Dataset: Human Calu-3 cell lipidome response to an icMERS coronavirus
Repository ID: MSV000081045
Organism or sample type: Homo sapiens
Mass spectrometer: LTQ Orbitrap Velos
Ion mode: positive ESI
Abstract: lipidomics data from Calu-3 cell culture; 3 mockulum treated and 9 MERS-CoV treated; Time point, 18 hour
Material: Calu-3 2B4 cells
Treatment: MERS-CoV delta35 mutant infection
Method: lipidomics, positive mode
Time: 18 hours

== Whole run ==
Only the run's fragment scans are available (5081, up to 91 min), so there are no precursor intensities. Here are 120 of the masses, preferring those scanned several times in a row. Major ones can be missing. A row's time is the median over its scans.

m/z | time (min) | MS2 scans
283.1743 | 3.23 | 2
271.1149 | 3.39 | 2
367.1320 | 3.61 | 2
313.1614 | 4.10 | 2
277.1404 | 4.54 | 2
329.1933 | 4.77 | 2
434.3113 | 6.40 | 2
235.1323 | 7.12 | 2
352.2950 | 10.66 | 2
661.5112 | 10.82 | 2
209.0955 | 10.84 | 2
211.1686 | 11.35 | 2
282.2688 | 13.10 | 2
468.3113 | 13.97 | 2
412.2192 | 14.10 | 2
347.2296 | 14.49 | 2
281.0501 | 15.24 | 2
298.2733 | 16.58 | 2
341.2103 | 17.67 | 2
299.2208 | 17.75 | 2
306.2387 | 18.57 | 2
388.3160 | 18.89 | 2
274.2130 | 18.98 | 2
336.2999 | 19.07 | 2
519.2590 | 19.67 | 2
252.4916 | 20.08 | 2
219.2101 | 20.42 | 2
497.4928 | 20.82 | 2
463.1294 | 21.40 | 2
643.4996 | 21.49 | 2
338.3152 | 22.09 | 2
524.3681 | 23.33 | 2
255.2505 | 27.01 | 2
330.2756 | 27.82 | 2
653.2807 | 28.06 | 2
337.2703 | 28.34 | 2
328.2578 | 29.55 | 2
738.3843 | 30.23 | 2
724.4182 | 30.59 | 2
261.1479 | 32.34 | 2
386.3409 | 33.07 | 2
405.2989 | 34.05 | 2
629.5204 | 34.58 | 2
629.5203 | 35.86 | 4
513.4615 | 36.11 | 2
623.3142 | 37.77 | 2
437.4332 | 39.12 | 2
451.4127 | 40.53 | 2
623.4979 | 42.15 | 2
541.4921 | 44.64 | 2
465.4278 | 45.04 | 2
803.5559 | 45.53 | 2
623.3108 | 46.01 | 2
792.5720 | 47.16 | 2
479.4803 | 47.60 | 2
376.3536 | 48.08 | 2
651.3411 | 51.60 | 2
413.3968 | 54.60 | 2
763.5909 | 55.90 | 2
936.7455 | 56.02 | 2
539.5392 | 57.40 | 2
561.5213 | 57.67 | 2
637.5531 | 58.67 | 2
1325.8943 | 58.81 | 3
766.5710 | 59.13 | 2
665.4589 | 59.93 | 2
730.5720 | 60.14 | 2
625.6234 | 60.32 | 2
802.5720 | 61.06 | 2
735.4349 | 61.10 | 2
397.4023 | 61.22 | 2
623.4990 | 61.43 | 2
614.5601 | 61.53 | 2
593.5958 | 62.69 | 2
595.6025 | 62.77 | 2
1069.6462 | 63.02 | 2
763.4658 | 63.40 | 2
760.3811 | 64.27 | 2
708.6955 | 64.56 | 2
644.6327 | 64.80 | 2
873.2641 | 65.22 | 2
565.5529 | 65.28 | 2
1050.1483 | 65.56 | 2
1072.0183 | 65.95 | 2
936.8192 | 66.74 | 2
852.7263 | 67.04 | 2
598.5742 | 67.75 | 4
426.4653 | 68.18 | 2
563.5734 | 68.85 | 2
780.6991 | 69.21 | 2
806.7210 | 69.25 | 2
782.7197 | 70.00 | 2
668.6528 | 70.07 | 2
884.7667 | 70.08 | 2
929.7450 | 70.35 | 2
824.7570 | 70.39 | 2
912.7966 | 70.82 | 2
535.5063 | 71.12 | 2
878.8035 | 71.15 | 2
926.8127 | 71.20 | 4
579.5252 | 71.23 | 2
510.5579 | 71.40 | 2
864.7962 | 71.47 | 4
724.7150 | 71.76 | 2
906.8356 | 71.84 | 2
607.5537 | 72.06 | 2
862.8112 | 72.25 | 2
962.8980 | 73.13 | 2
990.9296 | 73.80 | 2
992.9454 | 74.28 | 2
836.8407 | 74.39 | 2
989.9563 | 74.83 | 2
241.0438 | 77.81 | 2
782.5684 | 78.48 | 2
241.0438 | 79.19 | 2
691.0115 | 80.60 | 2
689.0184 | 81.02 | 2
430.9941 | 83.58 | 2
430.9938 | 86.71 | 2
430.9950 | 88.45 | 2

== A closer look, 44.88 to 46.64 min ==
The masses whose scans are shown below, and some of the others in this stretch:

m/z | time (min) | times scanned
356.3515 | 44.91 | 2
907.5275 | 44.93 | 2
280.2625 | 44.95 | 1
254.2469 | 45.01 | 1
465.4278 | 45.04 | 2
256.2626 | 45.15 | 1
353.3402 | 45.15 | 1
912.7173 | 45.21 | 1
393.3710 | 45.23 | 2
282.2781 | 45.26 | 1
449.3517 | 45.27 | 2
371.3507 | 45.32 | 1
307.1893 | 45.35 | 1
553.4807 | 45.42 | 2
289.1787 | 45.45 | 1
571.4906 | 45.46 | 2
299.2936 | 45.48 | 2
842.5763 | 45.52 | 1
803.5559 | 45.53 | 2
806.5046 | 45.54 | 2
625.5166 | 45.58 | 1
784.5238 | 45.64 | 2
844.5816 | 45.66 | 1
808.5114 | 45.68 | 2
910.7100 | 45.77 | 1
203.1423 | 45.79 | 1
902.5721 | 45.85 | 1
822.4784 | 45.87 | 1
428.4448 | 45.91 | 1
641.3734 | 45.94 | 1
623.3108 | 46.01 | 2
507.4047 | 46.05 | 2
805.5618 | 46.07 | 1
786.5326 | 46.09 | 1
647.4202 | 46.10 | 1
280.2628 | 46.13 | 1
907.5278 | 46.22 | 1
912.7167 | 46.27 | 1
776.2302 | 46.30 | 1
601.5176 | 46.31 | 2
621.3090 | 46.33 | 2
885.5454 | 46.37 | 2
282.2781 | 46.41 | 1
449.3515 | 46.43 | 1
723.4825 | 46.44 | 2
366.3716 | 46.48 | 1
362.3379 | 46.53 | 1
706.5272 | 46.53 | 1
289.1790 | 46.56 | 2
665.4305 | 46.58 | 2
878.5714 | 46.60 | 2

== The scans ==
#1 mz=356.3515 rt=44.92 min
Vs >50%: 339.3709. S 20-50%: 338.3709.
Best ion formula, uncertain: C22H46NO2+. Some main peaks are unassigned, so the spectrum may be mixed.

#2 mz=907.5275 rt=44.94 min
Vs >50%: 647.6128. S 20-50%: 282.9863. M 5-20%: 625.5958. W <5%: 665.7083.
[M+Na]+ of PI 38:5, C47H81O13P. Another ion of the same compound would help confirm this.

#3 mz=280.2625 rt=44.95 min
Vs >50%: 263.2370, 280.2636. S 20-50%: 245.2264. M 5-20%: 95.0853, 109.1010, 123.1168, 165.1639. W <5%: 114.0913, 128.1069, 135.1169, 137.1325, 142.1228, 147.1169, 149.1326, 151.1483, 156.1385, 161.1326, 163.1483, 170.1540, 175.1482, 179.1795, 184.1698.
The ion is C18H34NO+.

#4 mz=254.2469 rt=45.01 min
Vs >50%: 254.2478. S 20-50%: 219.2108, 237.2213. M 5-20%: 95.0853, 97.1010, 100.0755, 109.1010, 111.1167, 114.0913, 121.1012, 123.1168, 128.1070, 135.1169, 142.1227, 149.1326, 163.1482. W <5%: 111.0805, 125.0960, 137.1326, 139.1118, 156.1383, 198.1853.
C16H32NO+; most likely C16H31NO as [M+H]+. No structure assigned. Class: Fatty Acyls.

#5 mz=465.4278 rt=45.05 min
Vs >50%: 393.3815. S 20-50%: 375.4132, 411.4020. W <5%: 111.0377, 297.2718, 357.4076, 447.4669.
Best ion formula, uncertain: C30H57O3+. Another ion of the same compound would help confirm this. Some main peaks are unassigned, so the spectrum may be mixed.

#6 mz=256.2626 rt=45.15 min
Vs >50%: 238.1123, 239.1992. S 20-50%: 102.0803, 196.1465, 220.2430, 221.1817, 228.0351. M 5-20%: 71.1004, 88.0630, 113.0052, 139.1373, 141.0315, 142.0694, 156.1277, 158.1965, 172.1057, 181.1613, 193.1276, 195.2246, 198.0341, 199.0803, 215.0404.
Best ion formula, uncertain: C16H34NO+. Some main peaks are unassigned, so the spectrum may be mixed.

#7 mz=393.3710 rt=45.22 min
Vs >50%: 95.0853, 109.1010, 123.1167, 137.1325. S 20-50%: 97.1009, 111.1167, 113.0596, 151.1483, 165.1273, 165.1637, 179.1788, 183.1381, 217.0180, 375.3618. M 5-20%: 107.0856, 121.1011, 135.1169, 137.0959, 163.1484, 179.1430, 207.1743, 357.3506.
Best ion formula, uncertain: C26H49O2+.

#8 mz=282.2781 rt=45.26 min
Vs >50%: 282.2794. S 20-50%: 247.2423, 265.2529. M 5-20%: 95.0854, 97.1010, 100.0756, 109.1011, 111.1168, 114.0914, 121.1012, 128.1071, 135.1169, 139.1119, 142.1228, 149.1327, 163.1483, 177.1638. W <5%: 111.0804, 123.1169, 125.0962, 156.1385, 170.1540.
FA 18:1 amide, C18H35NO, [M+H]+ (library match). Belongs to fatty acid amide.

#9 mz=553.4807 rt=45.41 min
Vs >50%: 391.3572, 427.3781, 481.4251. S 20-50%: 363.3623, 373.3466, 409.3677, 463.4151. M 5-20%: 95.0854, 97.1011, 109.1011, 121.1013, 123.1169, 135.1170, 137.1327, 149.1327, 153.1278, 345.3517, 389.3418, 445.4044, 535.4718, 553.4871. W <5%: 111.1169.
Best ion formula, uncertain: C34H65O5+.

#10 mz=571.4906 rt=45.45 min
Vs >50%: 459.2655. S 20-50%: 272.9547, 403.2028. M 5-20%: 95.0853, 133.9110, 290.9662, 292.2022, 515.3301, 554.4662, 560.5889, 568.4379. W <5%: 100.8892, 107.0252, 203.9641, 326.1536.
Neutral losses: NH3 to 554.4662. Low-mass fragments fit 95.0853 C7H11+. Formula: undetermined. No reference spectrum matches.

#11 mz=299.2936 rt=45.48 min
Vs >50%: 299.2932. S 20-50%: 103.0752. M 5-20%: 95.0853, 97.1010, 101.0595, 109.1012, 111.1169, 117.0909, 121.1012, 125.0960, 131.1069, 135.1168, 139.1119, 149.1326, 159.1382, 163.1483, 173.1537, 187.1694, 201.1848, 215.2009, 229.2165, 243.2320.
C19H39O2+; most likely C19H38O2 as [M+H]+. No structure assigned. Class: Fatty Acyls.
Possible structures for C19H38O2 [M+H]+ (probability):
- Methyl stearate, CCCCCCCCCCCCCCCCCC(=O)OC (0.47)
- FA 19:0, CCCCCCCCCCCCCCCCCCC(=O)O (0.03)
- none of these (0.50)

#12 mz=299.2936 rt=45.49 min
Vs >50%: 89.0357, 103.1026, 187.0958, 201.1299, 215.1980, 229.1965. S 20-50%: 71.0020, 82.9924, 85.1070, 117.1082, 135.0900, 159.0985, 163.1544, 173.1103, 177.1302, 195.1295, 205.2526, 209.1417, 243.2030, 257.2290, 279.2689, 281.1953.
The ion is C19H39O2+. This scan alone may not settle the call. Some main peaks are unassigned, so the spectrum may be mixed.

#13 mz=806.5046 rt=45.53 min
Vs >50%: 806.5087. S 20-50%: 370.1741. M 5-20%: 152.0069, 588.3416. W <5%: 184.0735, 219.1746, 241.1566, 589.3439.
[M+Na]+ of C48H69N3O6; a weak lead is CC(C)Cc1cc(Cn2c(=O)n(Cc3cc(CC(C)C)c(O)c(C(C)(C)C)c3)c(=O)n(Cc3cc(CC(C)C)c(O)c(C(C)(C)C)c3)c2=O)cc(C(C)(C)C)c1O or something close to it. Class: Benzene and substituted derivatives.

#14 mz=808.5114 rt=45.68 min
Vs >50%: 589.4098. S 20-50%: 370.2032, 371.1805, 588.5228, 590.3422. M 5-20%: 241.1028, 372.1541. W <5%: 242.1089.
Best ion formula, uncertain: C48H69N3NaO6+. What was isolated is the M+2 isotope of that ion.

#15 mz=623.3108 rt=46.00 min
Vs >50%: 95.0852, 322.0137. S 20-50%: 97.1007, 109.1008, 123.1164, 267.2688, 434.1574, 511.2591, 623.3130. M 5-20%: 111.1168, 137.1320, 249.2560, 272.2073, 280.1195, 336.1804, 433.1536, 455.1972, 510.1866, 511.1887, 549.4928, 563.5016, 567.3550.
Low-mass fragments fit 137.1320 C10H17+, 123.1164 C9H15+, 109.1008 C8H13+, 97.1007 C7H13+, 95.0852 C7H11+. Formula: undetermined. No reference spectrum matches.

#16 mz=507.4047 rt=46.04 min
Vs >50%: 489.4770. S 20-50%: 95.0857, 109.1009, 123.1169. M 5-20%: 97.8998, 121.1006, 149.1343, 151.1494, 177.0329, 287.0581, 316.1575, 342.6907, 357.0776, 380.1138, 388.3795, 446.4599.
Low-mass fragments fit 123.1169 C9H15+, 121.1006 C9H13+, 109.1009 C8H13+, 95.0857 C7H11+. Formula: undetermined. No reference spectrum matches.

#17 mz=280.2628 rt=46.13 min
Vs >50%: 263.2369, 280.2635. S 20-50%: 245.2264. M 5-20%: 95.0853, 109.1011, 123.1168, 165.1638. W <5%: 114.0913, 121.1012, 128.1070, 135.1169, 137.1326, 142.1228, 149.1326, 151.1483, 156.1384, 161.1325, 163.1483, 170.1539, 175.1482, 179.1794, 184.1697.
The ion is C18H34NO+. Class: Fatty Acyls.

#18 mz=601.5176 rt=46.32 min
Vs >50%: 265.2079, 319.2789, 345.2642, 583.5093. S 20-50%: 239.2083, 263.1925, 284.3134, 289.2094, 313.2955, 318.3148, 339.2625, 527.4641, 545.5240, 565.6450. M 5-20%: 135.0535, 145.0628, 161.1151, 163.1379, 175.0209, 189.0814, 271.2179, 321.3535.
Neutral losses: H2O to 583.5093. Best ion formula, uncertain: C39H69O4+. This scan alone may not settle the call.

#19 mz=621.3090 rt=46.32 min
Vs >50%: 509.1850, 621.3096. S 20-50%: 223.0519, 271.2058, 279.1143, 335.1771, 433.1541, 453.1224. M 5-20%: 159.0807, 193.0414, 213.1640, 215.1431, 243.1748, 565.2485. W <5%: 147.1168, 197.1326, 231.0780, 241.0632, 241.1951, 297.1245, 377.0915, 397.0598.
C33H51O7P2+; most likely C33H50O7P2 as [M+H]+. No structure assigned. Class: Benzene and substituted derivatives.

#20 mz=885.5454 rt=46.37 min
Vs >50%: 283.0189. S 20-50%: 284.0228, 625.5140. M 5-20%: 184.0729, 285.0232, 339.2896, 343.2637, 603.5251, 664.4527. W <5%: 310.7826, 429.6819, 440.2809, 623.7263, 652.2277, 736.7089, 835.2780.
Best ion formula, uncertain: C47H82O13P+.

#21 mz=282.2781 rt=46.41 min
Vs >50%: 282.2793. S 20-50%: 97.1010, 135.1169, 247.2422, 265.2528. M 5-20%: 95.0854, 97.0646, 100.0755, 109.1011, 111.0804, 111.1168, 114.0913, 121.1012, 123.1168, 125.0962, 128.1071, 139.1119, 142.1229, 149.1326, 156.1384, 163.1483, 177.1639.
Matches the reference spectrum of FA 18:1 amide: C18H35NO, ion [M+H]+. Compound class: fatty acid amide.

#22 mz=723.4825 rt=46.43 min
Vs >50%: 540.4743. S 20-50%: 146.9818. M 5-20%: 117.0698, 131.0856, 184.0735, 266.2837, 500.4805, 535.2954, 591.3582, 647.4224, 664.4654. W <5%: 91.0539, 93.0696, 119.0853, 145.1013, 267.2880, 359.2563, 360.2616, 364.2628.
Low-mass fragments fit 131.0856 C10H11+, 117.0698 C9H9+. Formula: undetermined. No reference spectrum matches.

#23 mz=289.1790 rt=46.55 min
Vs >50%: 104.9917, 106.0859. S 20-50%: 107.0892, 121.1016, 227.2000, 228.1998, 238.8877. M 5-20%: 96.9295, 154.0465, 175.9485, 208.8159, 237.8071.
Best ion formula, uncertain: C18H25O3+. This scan alone may not settle the call.

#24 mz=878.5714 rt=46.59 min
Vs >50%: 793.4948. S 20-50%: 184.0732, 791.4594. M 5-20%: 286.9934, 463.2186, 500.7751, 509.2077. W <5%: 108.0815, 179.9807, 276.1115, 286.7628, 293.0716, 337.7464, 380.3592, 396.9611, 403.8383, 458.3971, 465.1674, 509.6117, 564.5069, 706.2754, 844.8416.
Best ion formula, uncertain: C45H85NO13P+. Another ion of the same compound would help confirm this.

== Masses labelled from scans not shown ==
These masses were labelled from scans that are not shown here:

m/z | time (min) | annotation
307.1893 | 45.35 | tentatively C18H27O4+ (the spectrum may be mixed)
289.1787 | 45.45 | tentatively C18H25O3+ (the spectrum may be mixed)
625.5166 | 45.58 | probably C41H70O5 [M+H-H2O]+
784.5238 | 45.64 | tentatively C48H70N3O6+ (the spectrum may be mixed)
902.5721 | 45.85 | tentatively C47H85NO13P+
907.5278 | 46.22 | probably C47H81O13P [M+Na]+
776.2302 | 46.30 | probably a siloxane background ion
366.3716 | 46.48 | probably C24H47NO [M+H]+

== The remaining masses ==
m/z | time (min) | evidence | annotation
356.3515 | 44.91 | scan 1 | tentatively C22H46NO2+ (the spectrum may be mixed)
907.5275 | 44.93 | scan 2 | likely PI 38:5, C47H81O13P [M+Na]+
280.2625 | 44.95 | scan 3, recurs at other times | C18H34NO+ (perhaps background, or a peak's tail)
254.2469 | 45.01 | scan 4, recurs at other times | probably C16H31NO [M+H]+ (perhaps background, or a peak's tail)
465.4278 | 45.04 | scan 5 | tentatively C30H57O3+ (the spectrum may be mixed)
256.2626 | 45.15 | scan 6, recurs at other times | tentatively C16H34NO+ (the spectrum may be mixed) (perhaps background, or a peak's tail)
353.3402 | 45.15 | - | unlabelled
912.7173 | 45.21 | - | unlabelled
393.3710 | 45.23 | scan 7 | tentatively C26H49O2+
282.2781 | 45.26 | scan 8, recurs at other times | putatively FA 18:1 amide, C18H35NO [M+H]+, usually a lab contaminant (perhaps background, or a peak's tail)
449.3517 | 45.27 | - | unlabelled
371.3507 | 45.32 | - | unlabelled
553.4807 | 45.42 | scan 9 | tentatively C34H65O5+
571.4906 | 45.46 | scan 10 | unlabelled
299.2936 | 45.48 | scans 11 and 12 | probably C19H38O2 [M+H]+
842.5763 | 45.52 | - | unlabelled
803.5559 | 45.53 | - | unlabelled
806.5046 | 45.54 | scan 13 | tentatively CC(C)Cc1cc(Cn2c(=O)n(Cc3cc(CC(C)C)c(O)c(C(C)(C)C)c3)c(=O)n(Cc3cc(CC(C)C)c(O)c(C(C)(C)C)c3)c2=O)cc(C(C)(C)C)c1O or an isomer, C48H69N3O6 [M+Na]+, usually a lab contaminant
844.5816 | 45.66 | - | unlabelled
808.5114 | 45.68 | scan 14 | perhaps an isotope peak of C48H69N3NaO6+
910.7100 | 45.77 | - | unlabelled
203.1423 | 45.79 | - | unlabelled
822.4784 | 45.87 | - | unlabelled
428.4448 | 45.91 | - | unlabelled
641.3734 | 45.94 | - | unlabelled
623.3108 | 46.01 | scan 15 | unlabelled
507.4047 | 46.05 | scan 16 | unlabelled
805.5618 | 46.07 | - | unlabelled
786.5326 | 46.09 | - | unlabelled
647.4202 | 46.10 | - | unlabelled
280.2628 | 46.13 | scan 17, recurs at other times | C18H34NO+ (perhaps background, or a peak's tail)
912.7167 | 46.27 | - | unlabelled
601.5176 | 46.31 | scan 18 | tentatively C39H69O4+
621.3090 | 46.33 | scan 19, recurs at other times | probably C33H50O7P2 [M+H]+ (perhaps background, or a peak's tail)
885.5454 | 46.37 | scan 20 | tentatively C47H82O13P+
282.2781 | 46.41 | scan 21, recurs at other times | putatively FA 18:1 amide, C18H35NO [M+H]+, usually a lab contaminant (perhaps background, or a peak's tail)
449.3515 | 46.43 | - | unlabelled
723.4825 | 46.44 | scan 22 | unlabelled
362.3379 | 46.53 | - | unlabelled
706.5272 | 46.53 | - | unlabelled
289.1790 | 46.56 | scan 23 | tentatively C18H25O3+
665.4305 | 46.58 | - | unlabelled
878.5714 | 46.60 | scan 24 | tentatively C45H85NO13P+